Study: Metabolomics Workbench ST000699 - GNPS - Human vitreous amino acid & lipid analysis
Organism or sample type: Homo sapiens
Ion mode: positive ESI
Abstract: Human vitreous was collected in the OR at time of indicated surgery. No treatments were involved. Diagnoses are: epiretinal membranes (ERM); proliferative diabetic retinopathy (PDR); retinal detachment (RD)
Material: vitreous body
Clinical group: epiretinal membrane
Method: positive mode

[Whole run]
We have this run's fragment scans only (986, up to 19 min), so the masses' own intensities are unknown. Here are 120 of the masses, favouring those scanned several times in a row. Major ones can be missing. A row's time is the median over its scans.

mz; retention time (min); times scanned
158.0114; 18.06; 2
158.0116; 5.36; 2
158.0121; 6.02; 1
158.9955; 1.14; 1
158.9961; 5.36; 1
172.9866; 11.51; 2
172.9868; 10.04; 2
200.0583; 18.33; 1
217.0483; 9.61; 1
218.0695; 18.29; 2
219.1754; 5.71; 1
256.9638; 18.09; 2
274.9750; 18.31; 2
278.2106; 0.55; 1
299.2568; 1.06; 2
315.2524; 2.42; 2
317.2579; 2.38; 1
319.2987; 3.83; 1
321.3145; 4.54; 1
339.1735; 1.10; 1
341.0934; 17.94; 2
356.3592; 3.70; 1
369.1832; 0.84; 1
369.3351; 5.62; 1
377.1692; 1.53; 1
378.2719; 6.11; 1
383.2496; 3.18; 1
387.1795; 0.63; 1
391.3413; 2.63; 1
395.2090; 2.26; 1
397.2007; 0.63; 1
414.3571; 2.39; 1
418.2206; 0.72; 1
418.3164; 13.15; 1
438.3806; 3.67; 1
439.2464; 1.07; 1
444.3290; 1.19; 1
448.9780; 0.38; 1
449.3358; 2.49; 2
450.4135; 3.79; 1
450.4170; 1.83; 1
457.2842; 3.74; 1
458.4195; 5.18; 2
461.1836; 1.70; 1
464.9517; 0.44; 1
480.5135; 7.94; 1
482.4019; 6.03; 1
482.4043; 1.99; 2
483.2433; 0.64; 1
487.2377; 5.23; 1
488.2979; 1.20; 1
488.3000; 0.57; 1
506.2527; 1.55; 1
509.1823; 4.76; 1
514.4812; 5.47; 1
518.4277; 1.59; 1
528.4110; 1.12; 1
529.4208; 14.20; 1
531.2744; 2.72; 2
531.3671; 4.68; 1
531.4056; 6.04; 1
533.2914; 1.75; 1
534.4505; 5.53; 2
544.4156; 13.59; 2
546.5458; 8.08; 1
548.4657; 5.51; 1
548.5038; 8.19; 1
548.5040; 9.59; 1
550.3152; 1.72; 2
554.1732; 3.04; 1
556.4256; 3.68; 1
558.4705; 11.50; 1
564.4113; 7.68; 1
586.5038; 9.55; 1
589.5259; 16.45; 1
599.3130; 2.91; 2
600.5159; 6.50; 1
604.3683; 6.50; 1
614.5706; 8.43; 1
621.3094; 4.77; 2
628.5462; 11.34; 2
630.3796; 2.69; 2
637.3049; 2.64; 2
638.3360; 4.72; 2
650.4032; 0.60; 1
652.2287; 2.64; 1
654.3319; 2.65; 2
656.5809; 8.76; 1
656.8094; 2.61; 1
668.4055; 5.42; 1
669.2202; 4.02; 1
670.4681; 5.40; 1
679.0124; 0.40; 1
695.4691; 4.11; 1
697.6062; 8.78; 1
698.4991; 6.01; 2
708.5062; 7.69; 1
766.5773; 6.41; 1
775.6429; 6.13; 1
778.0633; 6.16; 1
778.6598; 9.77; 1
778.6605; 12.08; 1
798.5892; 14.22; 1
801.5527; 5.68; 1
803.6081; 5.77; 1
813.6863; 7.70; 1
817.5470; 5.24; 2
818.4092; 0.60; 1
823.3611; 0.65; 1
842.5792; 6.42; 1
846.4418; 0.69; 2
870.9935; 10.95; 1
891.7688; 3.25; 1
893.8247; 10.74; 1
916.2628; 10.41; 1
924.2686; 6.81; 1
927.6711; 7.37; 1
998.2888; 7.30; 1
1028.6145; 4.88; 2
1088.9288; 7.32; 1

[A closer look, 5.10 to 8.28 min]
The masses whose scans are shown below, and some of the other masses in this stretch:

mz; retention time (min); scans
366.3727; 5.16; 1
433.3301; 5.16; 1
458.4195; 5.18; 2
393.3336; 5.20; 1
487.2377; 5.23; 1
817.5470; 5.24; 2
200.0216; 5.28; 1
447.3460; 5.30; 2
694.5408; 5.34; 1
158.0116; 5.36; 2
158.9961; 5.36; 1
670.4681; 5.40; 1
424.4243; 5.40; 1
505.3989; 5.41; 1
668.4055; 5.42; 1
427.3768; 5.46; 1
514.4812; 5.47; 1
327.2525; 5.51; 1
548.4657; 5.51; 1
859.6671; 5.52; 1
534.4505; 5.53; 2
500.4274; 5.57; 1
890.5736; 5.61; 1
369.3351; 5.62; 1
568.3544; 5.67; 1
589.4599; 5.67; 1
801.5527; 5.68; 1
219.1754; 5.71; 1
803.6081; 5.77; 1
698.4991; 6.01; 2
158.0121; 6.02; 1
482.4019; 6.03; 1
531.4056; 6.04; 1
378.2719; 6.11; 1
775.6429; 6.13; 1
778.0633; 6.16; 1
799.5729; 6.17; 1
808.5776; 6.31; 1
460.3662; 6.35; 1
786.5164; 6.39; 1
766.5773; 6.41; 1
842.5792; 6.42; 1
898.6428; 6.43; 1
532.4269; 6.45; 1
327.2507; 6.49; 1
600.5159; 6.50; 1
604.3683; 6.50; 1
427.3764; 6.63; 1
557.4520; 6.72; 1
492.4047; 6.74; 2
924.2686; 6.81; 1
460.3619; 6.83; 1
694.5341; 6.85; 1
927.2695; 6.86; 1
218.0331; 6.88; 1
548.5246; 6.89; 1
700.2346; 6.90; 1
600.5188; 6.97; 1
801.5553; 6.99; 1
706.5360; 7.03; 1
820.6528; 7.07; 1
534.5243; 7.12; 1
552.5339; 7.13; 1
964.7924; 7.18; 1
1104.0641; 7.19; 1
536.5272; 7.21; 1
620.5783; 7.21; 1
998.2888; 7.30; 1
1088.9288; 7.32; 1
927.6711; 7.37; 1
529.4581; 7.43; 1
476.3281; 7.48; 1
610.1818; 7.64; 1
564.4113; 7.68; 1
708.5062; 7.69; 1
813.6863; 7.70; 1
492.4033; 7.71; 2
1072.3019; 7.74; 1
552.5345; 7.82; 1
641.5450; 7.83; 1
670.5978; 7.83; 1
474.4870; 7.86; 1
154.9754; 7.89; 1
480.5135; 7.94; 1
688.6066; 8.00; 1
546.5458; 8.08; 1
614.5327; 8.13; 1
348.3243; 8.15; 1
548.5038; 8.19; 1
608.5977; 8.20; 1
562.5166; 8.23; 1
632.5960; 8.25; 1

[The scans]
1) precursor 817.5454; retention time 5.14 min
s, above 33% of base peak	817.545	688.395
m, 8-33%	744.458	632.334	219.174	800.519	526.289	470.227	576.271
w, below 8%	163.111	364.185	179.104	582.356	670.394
Tentative composition C48H73N4O7+. A better scan would help confirm this.
Peak formulas, by exact mass: 163.111 = C11H15O+ | 179.104 = C6H15N2O4+ | 219.174 = C15H23O+ | 364.185 = C18H26N3O5+ | 470.227 = C25H32N3O6+ | 526.289 = C29H40N3O6+ | 576.271 = C32H38N3O7+ | 632.334 = C36H46N3O7+ | 688.395 = C40H54N3O7+ | 744.458 = C44H62N3O7+ (loss of C4H11N) | 800.519 = C48H70N3O7+ (loss of NH3) | 817.545 = C48H73N4O7+ precursor

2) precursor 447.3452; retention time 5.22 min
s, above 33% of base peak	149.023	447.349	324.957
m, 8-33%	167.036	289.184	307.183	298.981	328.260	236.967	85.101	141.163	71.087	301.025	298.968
Ion C28H47O4+, likely [M+H]+ of C28H46O4; structure open.

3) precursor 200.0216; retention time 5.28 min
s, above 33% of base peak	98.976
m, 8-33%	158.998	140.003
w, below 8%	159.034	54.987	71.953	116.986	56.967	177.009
Likely calcium adduct ion: CaC6H10NO4+.

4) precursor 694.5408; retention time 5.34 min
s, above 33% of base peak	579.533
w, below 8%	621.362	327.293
Tentative composition C37H77NO8P+. A better scan would help confirm this.

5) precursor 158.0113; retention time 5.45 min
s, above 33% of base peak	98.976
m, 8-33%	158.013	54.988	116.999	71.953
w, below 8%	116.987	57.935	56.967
Reads as inorganic or metal-containing ion.

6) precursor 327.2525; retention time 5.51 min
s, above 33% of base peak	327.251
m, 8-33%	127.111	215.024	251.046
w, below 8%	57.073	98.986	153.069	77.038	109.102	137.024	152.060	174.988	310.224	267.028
Tentative composition C19H35O4+. A better scan would help confirm this.

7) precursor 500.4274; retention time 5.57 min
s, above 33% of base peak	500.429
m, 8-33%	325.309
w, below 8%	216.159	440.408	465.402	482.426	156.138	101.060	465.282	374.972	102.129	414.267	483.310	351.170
Candidate ion formulas, none certain: C29H58NO5+ 0.23. Losses from the precursor: C2H4O2 to 440.408.

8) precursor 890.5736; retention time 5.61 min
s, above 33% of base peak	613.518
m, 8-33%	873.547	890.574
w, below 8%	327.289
Ion C46H85NO13P+, likely [M+NH4]+ of C46H81O13P; structure open.
Peak formulas, by exact mass: 327.289 = C20H39O3+ | 613.518 = C40H69O4+ | 873.547 = C46H82O13P+ (loss of NH3) | 890.574 = C46H85NO13P+ precursor

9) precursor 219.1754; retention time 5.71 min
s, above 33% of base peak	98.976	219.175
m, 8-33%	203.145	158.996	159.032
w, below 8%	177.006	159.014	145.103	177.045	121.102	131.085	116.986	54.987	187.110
Tentative composition C15H23O+. The call may need more than this one scan. Much of the strong signal is not assigned to this ion.

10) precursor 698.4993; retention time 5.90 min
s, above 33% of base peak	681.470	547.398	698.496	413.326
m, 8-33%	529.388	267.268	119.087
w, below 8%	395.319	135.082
Tentative composition C42H68NO7+.
Peak formulas, by exact mass: 119.087 = C9H11+ | 267.268 = C18H35O+ | 413.326 = C24H45O5+ | 529.388 = C33H53O5+ | 547.398 = C33H55O6+ | 681.470 = C42H65O7+ (loss of NH3) | 698.496 = C42H68NO7+ precursor
Chance of each structure for C42H64O7 [M+NH4]+: 0.23 CCCCCCCCCCCCCCCCCC(=O)OCC(O)C1OC(c2ccc(C)c(C)c2)OC2COC(c3ccc(C)c(C)c3)OC21 | 0.77 none of these

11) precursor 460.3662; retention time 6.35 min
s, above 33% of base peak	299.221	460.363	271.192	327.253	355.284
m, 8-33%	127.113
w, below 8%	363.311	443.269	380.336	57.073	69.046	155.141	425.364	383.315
Ion C25H50NO6+, likely [M+NH4]+ of C25H46O6; structure open.
Peak formulas, by exact mass: 127.113 = C8H15O+ | 271.192 = C15H27O4+ | 299.221 = C17H31O4+ | 327.253 = C19H35O4+ | 355.284 = C21H39O4+ | 363.311 = C20H43O5+ (loss of C5H7NO) | 383.315 = C23H43O4+ (loss of C2H7NO2) | 460.363 = C25H50NO6+ precursor

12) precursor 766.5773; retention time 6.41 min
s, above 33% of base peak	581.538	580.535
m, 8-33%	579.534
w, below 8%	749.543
Tentative composition C44H81NO7P+. A better scan would help confirm this.
Peak formulas, by exact mass: 579.534 = C37H71O4+ | 749.543 = C44H78O7P+ (loss of NH3)

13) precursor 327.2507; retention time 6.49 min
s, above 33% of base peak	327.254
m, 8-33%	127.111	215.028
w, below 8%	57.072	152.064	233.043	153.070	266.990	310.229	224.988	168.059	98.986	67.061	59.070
Tentative composition C19H35O4+. Possibly formed in the source.

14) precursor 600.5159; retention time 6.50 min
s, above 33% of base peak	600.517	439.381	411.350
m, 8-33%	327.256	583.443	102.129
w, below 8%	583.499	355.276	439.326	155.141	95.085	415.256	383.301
Composition C35H70NO6+; not identified further.
Peak formulas, by exact mass: 327.256 = C22H33NO+• | 439.381 = C27H51O4+ | 600.517 = C35H70NO6+ precursor

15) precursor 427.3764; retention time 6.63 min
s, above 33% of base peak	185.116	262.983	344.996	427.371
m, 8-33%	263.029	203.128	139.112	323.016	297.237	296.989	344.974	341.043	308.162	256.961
Ion C26H51O4+, likely [M+H]+ of C26H50O4; structure open.

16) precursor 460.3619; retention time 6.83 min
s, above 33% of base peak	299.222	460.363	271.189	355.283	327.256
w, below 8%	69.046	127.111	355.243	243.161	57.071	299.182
Composition C25H50NO6+; not identified further.
Peak formulas, by exact mass: 127.111 = C8H15O+ | 271.189 = C15H27O4+ | 299.222 = C17H31O4+ | 327.256 = C22H33NO+• | 355.283 = C21H39O4+ | 460.363 = C25H50NO6+ precursor

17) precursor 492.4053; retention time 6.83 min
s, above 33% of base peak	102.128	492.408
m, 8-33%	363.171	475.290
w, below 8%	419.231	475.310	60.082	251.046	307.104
Candidate ion formulas, none certain: C30H54NO4+ 0.29. By mass alone: 102.128 C6H16N+.

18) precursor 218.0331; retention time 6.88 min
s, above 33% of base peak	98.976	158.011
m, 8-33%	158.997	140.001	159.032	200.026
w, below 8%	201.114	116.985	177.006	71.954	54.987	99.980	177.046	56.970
Likely calcium adduct ion: CaC6H12NO5+.

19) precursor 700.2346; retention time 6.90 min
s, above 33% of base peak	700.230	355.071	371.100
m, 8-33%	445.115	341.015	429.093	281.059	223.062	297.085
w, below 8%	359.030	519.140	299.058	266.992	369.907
Reads as siloxane background ion.

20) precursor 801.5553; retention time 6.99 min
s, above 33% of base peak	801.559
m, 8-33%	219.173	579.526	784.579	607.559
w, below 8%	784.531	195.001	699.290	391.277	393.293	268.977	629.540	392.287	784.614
[M+NH4]+ of C48H69N3O6; best candidate, uncertain: Irganox 3114, CC(C)(C)c1cc(Cn2c(=O)n(Cc3cc(C(C)(C)C)c(O)c(C(C)(C)C)c3)c(=O)n(Cc3cc(C(C)(C)C)c(O)c(C(C)(C)C)c3)c2=O)cc(C(C)(C)C)c1O.
Peak formulas, by exact mass: 219.173 = C13H21N3+• | 391.277 = C26H35N2O+ | 393.293 = C26H37N2O+ | 579.526 = C39H67N2O+ | 784.531 = C48H70N3O6+ (loss of NH3) | 801.559 = C48H73N4O6+ precursor

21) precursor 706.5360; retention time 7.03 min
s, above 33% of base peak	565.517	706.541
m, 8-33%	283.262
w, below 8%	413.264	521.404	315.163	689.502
Lipid: PE 33:0 (C38H76NO8P, [M+H]+).
Peak formulas, by exact mass: 283.262 = C18H35O2+ | 413.264 = C19H42O7P+ | 565.517 = C36H69O4+ | 706.541 = C38H77NO8P+ precursor

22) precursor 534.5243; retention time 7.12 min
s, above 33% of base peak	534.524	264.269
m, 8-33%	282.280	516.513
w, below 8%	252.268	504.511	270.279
Composition C35H68NO2+; not identified further. Likely class: Sphingolipids.
Peak formulas, by exact mass: 252.268 = C17H34N+ | 264.269 = C18H34N+ | 282.280 = C18H36NO+ | 516.513 = C35H66NO+ (loss of H2O) | 534.524 = C35H68NO2+ precursor

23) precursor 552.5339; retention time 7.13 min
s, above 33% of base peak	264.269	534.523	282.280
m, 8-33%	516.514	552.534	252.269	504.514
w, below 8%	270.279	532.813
Level 3: Cer 18:1;O2/17:0 | C35H69NO3 | [M+H]+.
Peak formulas, by exact mass: 252.269 = C17H34N+ | 264.269 = C18H34N+ | 270.279 = C17H36NO+ | 282.280 = C18H36NO+ | 504.514 = C34H66NO+ (loss of CH4O2) | 516.514 = C35H66NO+ (loss of 2 H2O) | 534.523 = C35H68NO2+ (loss of H2O) | 552.534 = C35H70NO3+ precursor

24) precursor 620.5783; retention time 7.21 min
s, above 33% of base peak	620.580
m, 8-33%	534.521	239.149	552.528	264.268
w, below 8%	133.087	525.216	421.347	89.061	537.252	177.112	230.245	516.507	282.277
By mass alone: 133.087 C6H13O3+, 89.061 C4H9O2+. Possible markers: 133.087 (polyethylene glycol unit).

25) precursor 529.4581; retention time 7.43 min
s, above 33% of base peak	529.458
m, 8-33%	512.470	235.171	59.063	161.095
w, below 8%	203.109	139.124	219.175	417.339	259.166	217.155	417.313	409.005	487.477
By mass alone: 139.124 C8H15N2+.

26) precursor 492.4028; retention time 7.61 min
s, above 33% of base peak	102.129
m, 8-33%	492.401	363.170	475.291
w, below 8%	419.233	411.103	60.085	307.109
Tentative composition C30H54NO4+. A better scan would help confirm this.
Peak formulas, by exact mass: 102.129 = C6H16N+ | 492.401 = C30H54NO4+ precursor

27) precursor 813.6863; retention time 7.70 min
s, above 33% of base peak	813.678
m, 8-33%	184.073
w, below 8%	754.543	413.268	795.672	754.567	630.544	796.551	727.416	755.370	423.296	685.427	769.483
Lipid: SM 42:2;O2 (C47H93N2O6P, [M+H]+).
Peak formulas, by exact mass: 184.073 = C5H15NO4P+ | 423.296 = C20H44N2O5P+ | 795.672 = C47H92N2O5P+ (loss of H2O) | 813.678 = C47H94N2O6P+ precursor

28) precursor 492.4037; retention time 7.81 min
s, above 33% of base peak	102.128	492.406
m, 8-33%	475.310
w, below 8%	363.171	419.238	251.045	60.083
Tentative composition C30H54NO4+. A better scan would help confirm this.
Peak formulas, by exact mass: 102.128 = C6H16N+ | 492.406 = C30H54NO4+ precursor

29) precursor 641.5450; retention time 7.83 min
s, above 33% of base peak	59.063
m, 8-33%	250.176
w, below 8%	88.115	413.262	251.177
Tentative composition C37H73N2O6+. Another ion of the same compound would help confirm this.

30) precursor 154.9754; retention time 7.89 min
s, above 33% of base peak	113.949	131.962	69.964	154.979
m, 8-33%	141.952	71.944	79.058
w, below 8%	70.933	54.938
Reads as inorganic or metal-containing ion.

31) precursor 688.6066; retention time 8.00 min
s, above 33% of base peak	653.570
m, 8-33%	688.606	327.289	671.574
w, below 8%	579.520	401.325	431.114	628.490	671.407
Candidate ion formulas, none certain: C40H82NO7+ 0.60. Under C40H82NO7+: assigned ions: 653.570 C40H77O6+, 401.325 C23H45O5+, 327.289 C20H39O3+. Losses from the precursor: H2O + NH3 to 653.570.

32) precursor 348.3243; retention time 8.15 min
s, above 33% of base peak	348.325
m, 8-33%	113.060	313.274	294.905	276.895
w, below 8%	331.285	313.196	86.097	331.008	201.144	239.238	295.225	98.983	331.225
By mass alone: 86.097 C5H12N+. Possible markers: 86.097 (leucine or isoleucine immonium).

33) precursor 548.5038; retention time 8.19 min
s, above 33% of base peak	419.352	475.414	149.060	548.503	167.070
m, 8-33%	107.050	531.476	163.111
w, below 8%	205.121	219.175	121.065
Composition C35H66NO3+; not identified further.
Peak formulas, by exact mass: 107.050 = C7H7O+ | 149.060 = C9H9O2+ | 163.111 = C11H15O+ | 167.070 = C9H11O3+ | 219.175 = C15H23O+ | 419.352 = C27H47O3+ | 475.414 = C31H55O3+ (loss of C4H11N) | 531.476 = C35H63O3+ (loss of NH3) | 548.503 = C35H66NO3+ precursor

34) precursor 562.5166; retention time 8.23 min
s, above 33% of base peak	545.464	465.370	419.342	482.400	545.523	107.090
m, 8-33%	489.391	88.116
Tentative composition C34H69NNaO3+. Another ion of the same compound would help confirm this.

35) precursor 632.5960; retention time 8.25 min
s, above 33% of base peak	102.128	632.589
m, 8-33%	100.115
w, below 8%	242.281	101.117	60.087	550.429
Candidate ion formulas, none certain: C41H78NO3+ 0.16. By mass alone: 102.128 C6H16N+.

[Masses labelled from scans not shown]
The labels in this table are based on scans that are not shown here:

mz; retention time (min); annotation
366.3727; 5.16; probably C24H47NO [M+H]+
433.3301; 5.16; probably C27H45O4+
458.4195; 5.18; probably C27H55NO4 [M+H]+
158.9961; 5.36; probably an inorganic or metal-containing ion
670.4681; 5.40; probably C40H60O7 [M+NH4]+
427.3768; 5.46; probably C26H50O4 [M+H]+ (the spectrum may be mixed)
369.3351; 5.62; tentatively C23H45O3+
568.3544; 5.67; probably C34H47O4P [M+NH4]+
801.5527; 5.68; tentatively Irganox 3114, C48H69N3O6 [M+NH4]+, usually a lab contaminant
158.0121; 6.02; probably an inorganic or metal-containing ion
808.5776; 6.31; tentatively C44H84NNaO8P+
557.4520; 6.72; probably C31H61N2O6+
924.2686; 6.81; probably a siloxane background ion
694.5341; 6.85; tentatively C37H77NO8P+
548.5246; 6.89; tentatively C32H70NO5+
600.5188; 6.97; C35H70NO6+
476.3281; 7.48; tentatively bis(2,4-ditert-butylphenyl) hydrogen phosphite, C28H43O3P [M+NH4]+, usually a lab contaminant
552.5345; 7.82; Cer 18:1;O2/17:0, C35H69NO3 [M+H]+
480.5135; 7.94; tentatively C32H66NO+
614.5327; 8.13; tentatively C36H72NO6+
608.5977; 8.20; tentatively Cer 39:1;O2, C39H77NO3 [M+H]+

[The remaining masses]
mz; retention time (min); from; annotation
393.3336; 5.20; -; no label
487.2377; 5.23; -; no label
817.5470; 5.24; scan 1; tentatively C48H73N4O7+
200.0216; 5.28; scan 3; probably a calcium adduct ion
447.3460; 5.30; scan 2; probably C28H46O4 [M+H]+
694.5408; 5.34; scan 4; tentatively C37H77NO8P+
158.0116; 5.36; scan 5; probably an inorganic or metal-containing ion
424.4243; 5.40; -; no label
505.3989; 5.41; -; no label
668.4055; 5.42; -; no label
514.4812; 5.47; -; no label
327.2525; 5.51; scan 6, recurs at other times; tentatively C19H35O4+ (perhaps background, or a peak's tail)
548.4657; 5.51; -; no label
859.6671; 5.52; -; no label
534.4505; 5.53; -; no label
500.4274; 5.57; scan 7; no label
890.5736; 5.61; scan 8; probably C46H81O13P [M+NH4]+
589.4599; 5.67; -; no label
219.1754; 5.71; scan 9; tentatively C15H23O+ (the spectrum may be mixed)
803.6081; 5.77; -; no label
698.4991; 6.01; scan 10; tentatively C42H68NO7+
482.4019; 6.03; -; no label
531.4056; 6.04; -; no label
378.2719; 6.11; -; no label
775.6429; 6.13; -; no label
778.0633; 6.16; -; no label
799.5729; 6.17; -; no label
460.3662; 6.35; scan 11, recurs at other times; probably C25H46O6 [M+NH4]+ (perhaps background, or a peak's tail)
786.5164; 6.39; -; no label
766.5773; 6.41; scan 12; tentatively C44H81NO7P+
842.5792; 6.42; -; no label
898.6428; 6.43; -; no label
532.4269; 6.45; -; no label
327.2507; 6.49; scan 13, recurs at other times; tentatively C19H35O4+ (perhaps background, or a peak's tail)
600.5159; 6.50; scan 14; C35H70NO6+
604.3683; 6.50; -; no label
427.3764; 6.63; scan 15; probably C26H50O4 [M+H]+
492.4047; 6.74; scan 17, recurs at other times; no label (perhaps background, or a peak's tail)
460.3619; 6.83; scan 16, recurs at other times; C25H50NO6+ (perhaps background, or a peak's tail)
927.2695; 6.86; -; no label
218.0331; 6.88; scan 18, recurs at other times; probably a calcium adduct ion (perhaps background, or a peak's tail)
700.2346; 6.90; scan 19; probably a siloxane background ion
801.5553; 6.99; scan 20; tentatively Irganox 3114, C48H69N3O6 [M+NH4]+, usually a lab contaminant
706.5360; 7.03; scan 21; PE 33:0, C38H76NO8P [M+H]+
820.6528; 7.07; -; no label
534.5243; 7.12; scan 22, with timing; probably [M+H-H2O]+ of the molecule that gives 552.5339 (Cer 18:1;O2/17:0)
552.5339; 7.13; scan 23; Cer 18:1;O2/17:0, C35H69NO3 [M+H]+
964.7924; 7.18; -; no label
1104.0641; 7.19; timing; probably [2M+H]+ of the molecule that gives 552.5339 (Cer 18:1;O2/17:0)
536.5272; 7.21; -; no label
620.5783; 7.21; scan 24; no label
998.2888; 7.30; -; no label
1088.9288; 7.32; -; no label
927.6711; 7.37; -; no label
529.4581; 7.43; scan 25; no label
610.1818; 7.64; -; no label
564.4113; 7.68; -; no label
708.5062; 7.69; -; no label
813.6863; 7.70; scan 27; SM 42:2;O2, C47H93N2O6P [M+H]+
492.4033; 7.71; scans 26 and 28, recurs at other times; tentatively C30H54NO4+ (perhaps background, or a peak's tail)
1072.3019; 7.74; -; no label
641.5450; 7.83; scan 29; tentatively C37H73N2O6+
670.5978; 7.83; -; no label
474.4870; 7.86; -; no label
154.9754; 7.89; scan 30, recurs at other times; probably an inorganic or metal-containing ion (perhaps background, or a peak's tail)
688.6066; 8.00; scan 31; no label
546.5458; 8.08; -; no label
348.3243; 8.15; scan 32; no label
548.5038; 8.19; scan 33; C35H66NO3+
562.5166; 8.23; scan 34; tentatively C34H69NNaO3+
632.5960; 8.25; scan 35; no label

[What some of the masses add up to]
- At 7.13 min, 3 masses probably come from one molecule, Cer 18:1;O2/17:0 (C35H69NO3): 552.5339 [M+H]+, 534.5243 [M+H-H2O]+ and 1104.0641 [2M+H]+.